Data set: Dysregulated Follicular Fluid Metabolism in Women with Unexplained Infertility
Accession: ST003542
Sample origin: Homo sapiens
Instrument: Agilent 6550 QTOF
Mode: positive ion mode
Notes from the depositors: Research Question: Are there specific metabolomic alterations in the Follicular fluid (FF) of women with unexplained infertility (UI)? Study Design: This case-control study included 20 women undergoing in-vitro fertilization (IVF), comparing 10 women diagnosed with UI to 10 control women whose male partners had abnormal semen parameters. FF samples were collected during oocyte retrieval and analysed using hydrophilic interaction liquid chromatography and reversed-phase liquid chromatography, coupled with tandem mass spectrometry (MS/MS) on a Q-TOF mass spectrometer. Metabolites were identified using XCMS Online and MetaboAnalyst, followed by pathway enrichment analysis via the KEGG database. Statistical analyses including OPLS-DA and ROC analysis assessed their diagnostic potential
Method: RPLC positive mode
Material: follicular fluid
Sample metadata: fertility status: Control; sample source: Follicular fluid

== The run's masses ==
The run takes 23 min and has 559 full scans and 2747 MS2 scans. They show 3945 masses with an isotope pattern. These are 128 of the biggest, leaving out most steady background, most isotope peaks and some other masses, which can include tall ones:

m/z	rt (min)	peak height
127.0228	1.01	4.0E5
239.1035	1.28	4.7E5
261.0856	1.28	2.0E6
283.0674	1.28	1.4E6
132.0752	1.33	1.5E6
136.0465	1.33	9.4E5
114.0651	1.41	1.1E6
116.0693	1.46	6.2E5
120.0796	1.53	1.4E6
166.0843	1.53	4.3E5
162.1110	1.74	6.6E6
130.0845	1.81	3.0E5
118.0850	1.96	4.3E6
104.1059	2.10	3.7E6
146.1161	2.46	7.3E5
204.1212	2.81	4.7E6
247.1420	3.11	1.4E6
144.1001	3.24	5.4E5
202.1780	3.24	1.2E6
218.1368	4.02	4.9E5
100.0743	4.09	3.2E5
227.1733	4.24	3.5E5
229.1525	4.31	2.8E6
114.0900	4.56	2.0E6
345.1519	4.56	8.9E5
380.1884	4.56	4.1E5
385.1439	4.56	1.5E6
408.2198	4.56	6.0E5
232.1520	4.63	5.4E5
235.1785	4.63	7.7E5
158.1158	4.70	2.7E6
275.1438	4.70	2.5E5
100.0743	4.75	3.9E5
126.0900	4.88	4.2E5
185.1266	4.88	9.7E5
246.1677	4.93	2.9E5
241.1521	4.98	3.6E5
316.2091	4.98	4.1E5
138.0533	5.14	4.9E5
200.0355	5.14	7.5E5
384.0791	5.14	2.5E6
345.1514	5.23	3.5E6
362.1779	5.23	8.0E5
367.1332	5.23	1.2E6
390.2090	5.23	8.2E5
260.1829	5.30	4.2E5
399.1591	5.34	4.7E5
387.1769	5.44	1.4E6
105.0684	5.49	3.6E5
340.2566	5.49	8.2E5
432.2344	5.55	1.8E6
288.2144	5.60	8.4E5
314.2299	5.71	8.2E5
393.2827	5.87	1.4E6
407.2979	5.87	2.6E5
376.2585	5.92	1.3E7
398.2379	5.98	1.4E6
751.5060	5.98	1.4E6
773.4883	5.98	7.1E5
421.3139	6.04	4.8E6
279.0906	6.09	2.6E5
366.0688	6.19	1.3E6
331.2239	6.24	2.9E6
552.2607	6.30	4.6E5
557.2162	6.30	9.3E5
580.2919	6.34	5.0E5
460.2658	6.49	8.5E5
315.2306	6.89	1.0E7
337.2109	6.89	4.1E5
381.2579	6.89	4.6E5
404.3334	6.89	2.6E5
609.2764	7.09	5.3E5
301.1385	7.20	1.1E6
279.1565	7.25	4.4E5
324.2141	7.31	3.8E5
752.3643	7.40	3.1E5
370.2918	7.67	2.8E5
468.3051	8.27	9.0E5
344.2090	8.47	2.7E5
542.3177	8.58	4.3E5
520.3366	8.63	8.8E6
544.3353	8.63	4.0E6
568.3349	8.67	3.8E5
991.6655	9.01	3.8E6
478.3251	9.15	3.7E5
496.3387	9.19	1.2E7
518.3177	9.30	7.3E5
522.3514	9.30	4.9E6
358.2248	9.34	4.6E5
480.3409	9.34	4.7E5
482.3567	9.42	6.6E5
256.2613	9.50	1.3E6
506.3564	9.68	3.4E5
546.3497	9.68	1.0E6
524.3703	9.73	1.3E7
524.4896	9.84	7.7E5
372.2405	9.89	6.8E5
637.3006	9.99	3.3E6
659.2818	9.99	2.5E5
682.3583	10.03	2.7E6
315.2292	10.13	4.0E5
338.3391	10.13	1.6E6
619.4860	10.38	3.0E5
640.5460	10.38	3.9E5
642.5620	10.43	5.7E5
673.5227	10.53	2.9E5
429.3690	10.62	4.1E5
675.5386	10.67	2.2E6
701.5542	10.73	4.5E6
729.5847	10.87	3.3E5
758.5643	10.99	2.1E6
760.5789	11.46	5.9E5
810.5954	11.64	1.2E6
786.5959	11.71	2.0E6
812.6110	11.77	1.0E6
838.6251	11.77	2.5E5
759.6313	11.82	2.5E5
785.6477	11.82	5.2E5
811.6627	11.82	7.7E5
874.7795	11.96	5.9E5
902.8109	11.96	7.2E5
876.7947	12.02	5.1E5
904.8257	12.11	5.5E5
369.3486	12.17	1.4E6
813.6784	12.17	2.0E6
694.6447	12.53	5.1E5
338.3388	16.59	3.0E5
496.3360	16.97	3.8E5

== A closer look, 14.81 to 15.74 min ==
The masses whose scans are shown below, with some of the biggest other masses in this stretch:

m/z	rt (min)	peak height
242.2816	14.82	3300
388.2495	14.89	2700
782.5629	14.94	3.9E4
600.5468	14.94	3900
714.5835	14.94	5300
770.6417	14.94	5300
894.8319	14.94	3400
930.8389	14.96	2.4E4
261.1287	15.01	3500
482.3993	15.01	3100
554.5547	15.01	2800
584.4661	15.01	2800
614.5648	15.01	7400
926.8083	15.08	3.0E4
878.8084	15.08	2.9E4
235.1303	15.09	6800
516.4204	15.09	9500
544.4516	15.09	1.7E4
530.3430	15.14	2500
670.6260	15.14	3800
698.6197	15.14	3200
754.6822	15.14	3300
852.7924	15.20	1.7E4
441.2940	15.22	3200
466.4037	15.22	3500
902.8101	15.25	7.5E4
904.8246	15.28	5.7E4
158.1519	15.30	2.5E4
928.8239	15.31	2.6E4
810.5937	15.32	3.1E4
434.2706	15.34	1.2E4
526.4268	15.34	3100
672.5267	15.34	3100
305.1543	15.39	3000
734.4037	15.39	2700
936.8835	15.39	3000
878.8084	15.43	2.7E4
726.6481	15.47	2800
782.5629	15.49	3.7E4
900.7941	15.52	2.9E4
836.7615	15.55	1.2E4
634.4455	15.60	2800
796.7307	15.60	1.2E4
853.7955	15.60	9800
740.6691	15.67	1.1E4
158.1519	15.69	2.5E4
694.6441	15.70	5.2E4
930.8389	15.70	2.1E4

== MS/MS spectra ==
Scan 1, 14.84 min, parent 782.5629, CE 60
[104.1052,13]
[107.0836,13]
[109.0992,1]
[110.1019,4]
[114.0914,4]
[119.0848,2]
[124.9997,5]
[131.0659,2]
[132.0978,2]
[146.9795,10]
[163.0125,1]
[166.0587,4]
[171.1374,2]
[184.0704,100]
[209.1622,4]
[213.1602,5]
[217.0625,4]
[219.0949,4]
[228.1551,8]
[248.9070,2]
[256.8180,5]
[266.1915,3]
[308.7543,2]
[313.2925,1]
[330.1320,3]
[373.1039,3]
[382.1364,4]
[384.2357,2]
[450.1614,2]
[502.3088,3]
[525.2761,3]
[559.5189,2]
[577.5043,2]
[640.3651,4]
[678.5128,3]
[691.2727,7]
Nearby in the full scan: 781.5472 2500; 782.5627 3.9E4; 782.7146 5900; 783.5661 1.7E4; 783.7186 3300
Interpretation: Ion C44H81NO8P+, likely [M+H]+ of C44H80NO8P; structure open.
Peaks:
- 382.1364 = C18H25NO6P+
- 217.0625 = C16H9O+
- 213.1602 = C16H21+
- 184.0704 = C5H15NO4P+
- 107.0836 = C8H11+
- 104.1052 = C5H14NO+

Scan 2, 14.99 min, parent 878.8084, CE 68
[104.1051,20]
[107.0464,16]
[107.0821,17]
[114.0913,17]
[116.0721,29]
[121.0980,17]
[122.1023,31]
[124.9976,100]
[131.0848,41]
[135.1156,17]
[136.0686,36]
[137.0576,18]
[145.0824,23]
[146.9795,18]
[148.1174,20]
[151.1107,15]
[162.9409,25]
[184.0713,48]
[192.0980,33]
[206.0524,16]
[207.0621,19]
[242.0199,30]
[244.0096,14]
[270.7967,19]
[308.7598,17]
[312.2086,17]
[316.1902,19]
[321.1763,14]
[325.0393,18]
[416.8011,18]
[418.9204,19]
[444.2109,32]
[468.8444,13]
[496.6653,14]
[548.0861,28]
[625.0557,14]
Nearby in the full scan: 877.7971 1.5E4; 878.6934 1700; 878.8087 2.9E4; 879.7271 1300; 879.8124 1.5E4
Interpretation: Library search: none. Formula: undetermined. Low-mass fragments fit 151.1107 C10H15O+, 135.1156 C10H15+, 131.0848 C10H11+, 104.1051 C5H14NO+. Commonly read as 104.1051 (choline), though other structures fit.

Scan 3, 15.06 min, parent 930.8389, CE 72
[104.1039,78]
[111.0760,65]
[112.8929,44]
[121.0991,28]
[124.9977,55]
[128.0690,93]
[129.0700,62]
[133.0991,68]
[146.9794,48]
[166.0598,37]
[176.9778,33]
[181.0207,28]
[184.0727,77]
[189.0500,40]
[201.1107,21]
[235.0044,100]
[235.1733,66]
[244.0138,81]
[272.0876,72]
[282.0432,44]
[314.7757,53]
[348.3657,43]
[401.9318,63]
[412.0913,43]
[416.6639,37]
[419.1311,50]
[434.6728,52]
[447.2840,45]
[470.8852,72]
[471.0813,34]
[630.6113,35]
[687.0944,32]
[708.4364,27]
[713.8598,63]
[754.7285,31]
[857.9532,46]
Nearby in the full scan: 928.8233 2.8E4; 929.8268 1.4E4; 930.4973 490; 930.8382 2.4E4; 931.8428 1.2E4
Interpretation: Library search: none. Formula: undetermined. Low-mass fragments fit 133.0991 C10H13+, 121.0991 C9H13+.

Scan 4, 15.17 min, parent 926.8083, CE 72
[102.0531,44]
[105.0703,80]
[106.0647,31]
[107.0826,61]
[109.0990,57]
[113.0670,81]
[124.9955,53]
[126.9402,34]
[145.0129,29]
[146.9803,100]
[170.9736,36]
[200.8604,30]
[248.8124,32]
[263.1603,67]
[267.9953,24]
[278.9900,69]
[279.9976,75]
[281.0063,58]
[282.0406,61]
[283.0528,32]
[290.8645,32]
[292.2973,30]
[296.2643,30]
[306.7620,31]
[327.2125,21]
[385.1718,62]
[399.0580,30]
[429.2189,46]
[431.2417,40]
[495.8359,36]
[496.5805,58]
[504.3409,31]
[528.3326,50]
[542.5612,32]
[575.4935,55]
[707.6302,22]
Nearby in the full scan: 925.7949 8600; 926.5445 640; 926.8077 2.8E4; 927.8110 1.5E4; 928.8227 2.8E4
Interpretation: Ion formula probably C59H108NO6+. This scan alone may not settle the call.

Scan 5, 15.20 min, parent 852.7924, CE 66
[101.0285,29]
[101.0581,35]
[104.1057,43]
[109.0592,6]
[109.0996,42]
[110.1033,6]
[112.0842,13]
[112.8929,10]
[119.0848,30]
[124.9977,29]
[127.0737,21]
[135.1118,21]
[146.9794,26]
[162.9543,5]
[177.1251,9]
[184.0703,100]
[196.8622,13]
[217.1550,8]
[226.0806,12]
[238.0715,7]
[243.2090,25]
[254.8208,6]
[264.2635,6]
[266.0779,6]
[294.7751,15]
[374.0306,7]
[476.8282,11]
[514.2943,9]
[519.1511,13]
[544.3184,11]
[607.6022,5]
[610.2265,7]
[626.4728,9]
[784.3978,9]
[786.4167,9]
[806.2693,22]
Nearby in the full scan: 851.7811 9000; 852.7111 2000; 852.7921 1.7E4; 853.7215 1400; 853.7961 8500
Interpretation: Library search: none. Formula: undetermined. Low-mass fragments fit 119.0848 C9H11+, 109.0996 C8H13+, 104.1057 C5H14NO+. Commonly read as 104.1057 (choline), though other structures fit.

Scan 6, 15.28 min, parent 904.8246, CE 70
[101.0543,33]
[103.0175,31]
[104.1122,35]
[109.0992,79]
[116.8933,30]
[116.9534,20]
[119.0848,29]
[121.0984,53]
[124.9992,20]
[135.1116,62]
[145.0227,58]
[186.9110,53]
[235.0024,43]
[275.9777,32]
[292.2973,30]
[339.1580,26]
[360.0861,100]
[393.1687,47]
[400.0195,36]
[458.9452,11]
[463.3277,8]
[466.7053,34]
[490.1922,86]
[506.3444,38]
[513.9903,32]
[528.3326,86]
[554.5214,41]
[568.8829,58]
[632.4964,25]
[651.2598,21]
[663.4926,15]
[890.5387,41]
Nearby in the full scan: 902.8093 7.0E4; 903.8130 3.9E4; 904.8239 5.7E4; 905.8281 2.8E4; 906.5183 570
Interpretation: Ion formula probably C57H110NO6+. Much of the strong signal is not assigned to this ion.

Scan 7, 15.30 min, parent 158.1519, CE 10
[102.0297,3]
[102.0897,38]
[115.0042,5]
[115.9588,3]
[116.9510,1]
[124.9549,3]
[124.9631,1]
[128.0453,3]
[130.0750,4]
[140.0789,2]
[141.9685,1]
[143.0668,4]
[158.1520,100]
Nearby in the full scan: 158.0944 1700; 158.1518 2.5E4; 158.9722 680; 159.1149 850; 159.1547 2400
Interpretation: Ion C9H20NO+, likely [M+H]+ of C9H19NO; structure open. This scan alone may not settle the call.
Peaks:
- 158.1520 = precursor
- 102.0897 = C5H12NO+ (C4H8 lost)

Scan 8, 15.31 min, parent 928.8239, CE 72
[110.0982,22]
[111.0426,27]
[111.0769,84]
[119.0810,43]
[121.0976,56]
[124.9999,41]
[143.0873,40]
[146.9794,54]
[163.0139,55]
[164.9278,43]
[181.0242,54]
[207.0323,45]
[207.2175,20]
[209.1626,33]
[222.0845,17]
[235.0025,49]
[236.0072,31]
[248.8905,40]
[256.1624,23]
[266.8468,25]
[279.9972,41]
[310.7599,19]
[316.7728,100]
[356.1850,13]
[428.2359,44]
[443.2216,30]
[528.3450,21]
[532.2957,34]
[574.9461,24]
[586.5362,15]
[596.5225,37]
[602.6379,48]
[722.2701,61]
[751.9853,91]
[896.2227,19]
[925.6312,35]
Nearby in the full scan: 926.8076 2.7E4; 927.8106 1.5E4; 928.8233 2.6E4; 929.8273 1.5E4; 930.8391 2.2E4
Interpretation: Ion formula probably C59H110NO6+. Much of the strong signal is not assigned to this ion.

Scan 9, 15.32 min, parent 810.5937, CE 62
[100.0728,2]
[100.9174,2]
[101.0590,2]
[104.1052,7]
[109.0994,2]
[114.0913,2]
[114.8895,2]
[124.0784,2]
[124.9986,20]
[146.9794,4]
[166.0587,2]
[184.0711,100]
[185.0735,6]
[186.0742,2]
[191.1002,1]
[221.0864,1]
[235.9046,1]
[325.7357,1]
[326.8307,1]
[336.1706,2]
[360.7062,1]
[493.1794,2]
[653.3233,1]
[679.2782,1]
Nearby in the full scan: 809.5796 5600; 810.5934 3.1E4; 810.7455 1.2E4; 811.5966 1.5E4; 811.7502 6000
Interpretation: Ion C46H85NO8P+, likely [M+H]+ of C46H84NO8P; structure open. Class: Glycerophospholipids.
Peaks:
- 184.0711 = C5H15NO4P+
- 124.9986 = C2H6O4P+
- 104.1052 = C5H14NO+

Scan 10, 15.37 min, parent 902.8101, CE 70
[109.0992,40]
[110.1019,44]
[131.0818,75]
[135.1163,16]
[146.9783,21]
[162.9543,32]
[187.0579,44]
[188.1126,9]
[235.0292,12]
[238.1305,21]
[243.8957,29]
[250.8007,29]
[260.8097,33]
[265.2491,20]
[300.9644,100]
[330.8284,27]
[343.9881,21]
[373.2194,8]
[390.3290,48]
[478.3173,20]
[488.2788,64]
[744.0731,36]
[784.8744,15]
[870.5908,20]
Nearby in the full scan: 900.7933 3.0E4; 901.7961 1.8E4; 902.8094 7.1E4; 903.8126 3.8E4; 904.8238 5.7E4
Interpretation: Ion formula probably C57H108NO6+. Much of the strong signal is not assigned to this ion.

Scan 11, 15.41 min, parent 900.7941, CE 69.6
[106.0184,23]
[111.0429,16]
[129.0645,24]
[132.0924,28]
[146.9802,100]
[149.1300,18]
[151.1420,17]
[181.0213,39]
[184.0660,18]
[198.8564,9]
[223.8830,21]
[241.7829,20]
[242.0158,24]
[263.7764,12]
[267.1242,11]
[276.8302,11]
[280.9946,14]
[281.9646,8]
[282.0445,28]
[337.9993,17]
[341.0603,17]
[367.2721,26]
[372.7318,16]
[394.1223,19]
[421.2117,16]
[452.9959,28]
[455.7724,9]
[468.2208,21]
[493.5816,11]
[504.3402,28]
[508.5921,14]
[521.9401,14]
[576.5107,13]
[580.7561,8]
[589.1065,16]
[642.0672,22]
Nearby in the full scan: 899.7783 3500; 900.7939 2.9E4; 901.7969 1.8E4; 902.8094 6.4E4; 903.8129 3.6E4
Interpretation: Ion formula probably C57H106NO6+.

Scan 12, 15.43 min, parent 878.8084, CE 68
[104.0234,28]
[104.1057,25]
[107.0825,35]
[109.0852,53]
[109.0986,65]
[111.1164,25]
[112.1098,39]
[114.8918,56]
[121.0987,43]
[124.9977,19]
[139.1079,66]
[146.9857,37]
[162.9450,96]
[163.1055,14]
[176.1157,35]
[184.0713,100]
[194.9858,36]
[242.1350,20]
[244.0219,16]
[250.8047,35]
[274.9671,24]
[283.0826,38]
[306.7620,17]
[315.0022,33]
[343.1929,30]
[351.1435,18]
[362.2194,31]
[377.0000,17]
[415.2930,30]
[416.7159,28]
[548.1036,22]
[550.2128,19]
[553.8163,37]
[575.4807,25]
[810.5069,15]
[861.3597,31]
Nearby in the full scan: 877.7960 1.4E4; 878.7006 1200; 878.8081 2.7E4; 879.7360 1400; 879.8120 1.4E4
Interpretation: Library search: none. Formula: undetermined. Low-mass fragments fit 163.1055 C6H15N2O3+, 112.1098 C7H14N+, 111.1164 C8H15+, 104.1057 C5H14NO+. Commonly read as 104.1057 (choline), though other structures fit.

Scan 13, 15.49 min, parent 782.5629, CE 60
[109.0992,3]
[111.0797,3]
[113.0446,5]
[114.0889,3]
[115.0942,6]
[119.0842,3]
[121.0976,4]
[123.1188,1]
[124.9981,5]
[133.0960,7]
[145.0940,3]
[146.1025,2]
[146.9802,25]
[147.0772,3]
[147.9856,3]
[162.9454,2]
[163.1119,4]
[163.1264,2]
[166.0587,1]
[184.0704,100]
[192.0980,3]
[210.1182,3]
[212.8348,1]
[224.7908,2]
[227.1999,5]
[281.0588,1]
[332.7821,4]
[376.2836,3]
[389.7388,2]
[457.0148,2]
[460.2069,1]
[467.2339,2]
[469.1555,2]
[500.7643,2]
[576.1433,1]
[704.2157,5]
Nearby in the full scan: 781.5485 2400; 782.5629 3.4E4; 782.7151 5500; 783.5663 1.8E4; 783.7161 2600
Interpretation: A weak lead: PC 36:4, C44H80NO8P, [M+H]+.
Peaks:
- 184.0704 = C5H15NO4P+
- 124.9981 = C2H6O4P+

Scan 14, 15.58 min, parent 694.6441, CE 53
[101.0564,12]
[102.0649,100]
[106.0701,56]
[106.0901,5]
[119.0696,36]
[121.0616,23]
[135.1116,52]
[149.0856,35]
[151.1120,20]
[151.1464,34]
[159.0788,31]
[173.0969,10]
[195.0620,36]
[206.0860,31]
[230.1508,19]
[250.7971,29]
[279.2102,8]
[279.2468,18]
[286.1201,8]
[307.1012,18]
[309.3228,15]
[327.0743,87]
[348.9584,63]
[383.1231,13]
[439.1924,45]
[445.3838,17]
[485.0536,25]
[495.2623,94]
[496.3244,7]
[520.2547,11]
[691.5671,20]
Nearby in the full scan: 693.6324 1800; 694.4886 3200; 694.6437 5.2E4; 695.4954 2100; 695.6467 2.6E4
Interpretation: Ion formula probably C47H84NO2+. Much of the strong signal is not assigned to this ion.

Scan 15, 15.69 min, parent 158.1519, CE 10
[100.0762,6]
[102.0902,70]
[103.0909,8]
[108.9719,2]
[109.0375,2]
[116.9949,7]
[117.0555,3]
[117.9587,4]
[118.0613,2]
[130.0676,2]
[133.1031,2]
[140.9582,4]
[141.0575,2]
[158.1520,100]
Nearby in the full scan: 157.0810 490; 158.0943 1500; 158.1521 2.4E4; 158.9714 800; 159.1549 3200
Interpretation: Ion C9H20NO+, likely [M+H]+ of C9H19NO; structure open. This scan alone may not settle the call.
Chance of each structure for C9H19NO [M+H]+:
- 0.05 N-(2-methylpropyl)pentanamide, CCCCC(=O)NCC(C)C
- 0.03 N,N-dibutylformamide, CCCCN(C=O)CCCC
- 0.03 3-methyl-N-(2-methylpropyl)butanamide, CC(C)CNC(=O)CC(C)C
- 0.89 not listed
Peaks:
- 158.1520 = precursor
- 102.0902 = C5H12NO+ (C4H8 lost)

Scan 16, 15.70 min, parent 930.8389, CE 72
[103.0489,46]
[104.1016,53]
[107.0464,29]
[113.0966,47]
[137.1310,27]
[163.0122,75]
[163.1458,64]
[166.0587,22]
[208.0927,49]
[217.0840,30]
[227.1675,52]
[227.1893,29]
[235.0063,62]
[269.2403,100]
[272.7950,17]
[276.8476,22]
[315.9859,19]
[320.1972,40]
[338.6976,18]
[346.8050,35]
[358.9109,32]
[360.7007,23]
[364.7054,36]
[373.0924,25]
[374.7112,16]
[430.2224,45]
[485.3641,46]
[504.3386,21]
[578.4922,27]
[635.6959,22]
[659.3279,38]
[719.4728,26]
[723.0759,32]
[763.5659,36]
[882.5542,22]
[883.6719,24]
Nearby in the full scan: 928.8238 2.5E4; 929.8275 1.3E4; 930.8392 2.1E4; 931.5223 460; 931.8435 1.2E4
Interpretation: Ion formula probably C59H112NO6+. Much of the strong signal is not assigned to this ion.

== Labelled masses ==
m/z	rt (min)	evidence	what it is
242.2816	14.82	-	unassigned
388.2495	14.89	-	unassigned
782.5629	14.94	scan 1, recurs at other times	probably C44H80NO8P [M+H]+ (perhaps background, or a peak's tail)
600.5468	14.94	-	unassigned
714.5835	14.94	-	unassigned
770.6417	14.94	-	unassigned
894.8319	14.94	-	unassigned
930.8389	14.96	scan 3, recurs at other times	unassigned (perhaps background, or a peak's tail)
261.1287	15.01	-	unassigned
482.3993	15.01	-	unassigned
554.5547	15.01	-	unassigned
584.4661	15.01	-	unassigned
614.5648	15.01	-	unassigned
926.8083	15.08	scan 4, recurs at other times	tentatively C59H108NO6+ (perhaps background, or a peak's tail)
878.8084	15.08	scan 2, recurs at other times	unassigned (perhaps background, or a peak's tail)
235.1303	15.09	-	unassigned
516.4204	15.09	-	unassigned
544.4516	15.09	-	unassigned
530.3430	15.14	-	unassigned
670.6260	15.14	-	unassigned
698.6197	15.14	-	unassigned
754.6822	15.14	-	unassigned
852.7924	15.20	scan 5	unassigned
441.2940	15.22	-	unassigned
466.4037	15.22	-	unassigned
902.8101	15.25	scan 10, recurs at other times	tentatively C57H108NO6+ (the spectrum may be mixed) (perhaps background, or a peak's tail)
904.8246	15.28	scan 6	tentatively C57H110NO6+ (the spectrum may be mixed)
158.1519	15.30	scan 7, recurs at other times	probably C9H19NO [M+H]+ (perhaps background, or a peak's tail)
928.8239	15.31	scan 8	tentatively C59H110NO6+ (the spectrum may be mixed)
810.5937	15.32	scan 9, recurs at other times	probably C46H84NO8P [M+H]+ (perhaps background, or a peak's tail)
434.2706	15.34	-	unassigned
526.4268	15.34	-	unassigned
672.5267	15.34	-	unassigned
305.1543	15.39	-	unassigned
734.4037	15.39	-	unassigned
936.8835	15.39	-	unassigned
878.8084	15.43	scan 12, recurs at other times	unassigned (perhaps background, or a peak's tail)
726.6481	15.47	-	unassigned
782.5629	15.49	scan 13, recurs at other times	tentatively PC 36:4, C44H80NO8P [M+H]+ (perhaps background, or a peak's tail)
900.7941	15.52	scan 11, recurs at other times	tentatively C57H106NO6+ (perhaps background, or a peak's tail)
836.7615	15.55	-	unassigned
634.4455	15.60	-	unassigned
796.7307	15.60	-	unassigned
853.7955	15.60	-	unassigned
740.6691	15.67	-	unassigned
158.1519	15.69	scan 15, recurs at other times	probably C9H19NO [M+H]+ (perhaps background, or a peak's tail)
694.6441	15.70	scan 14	tentatively C47H84NO2+ (the spectrum may be mixed)
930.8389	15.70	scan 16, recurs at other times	tentatively C59H112NO6+ (the spectrum may be mixed) (perhaps background, or a peak's tail)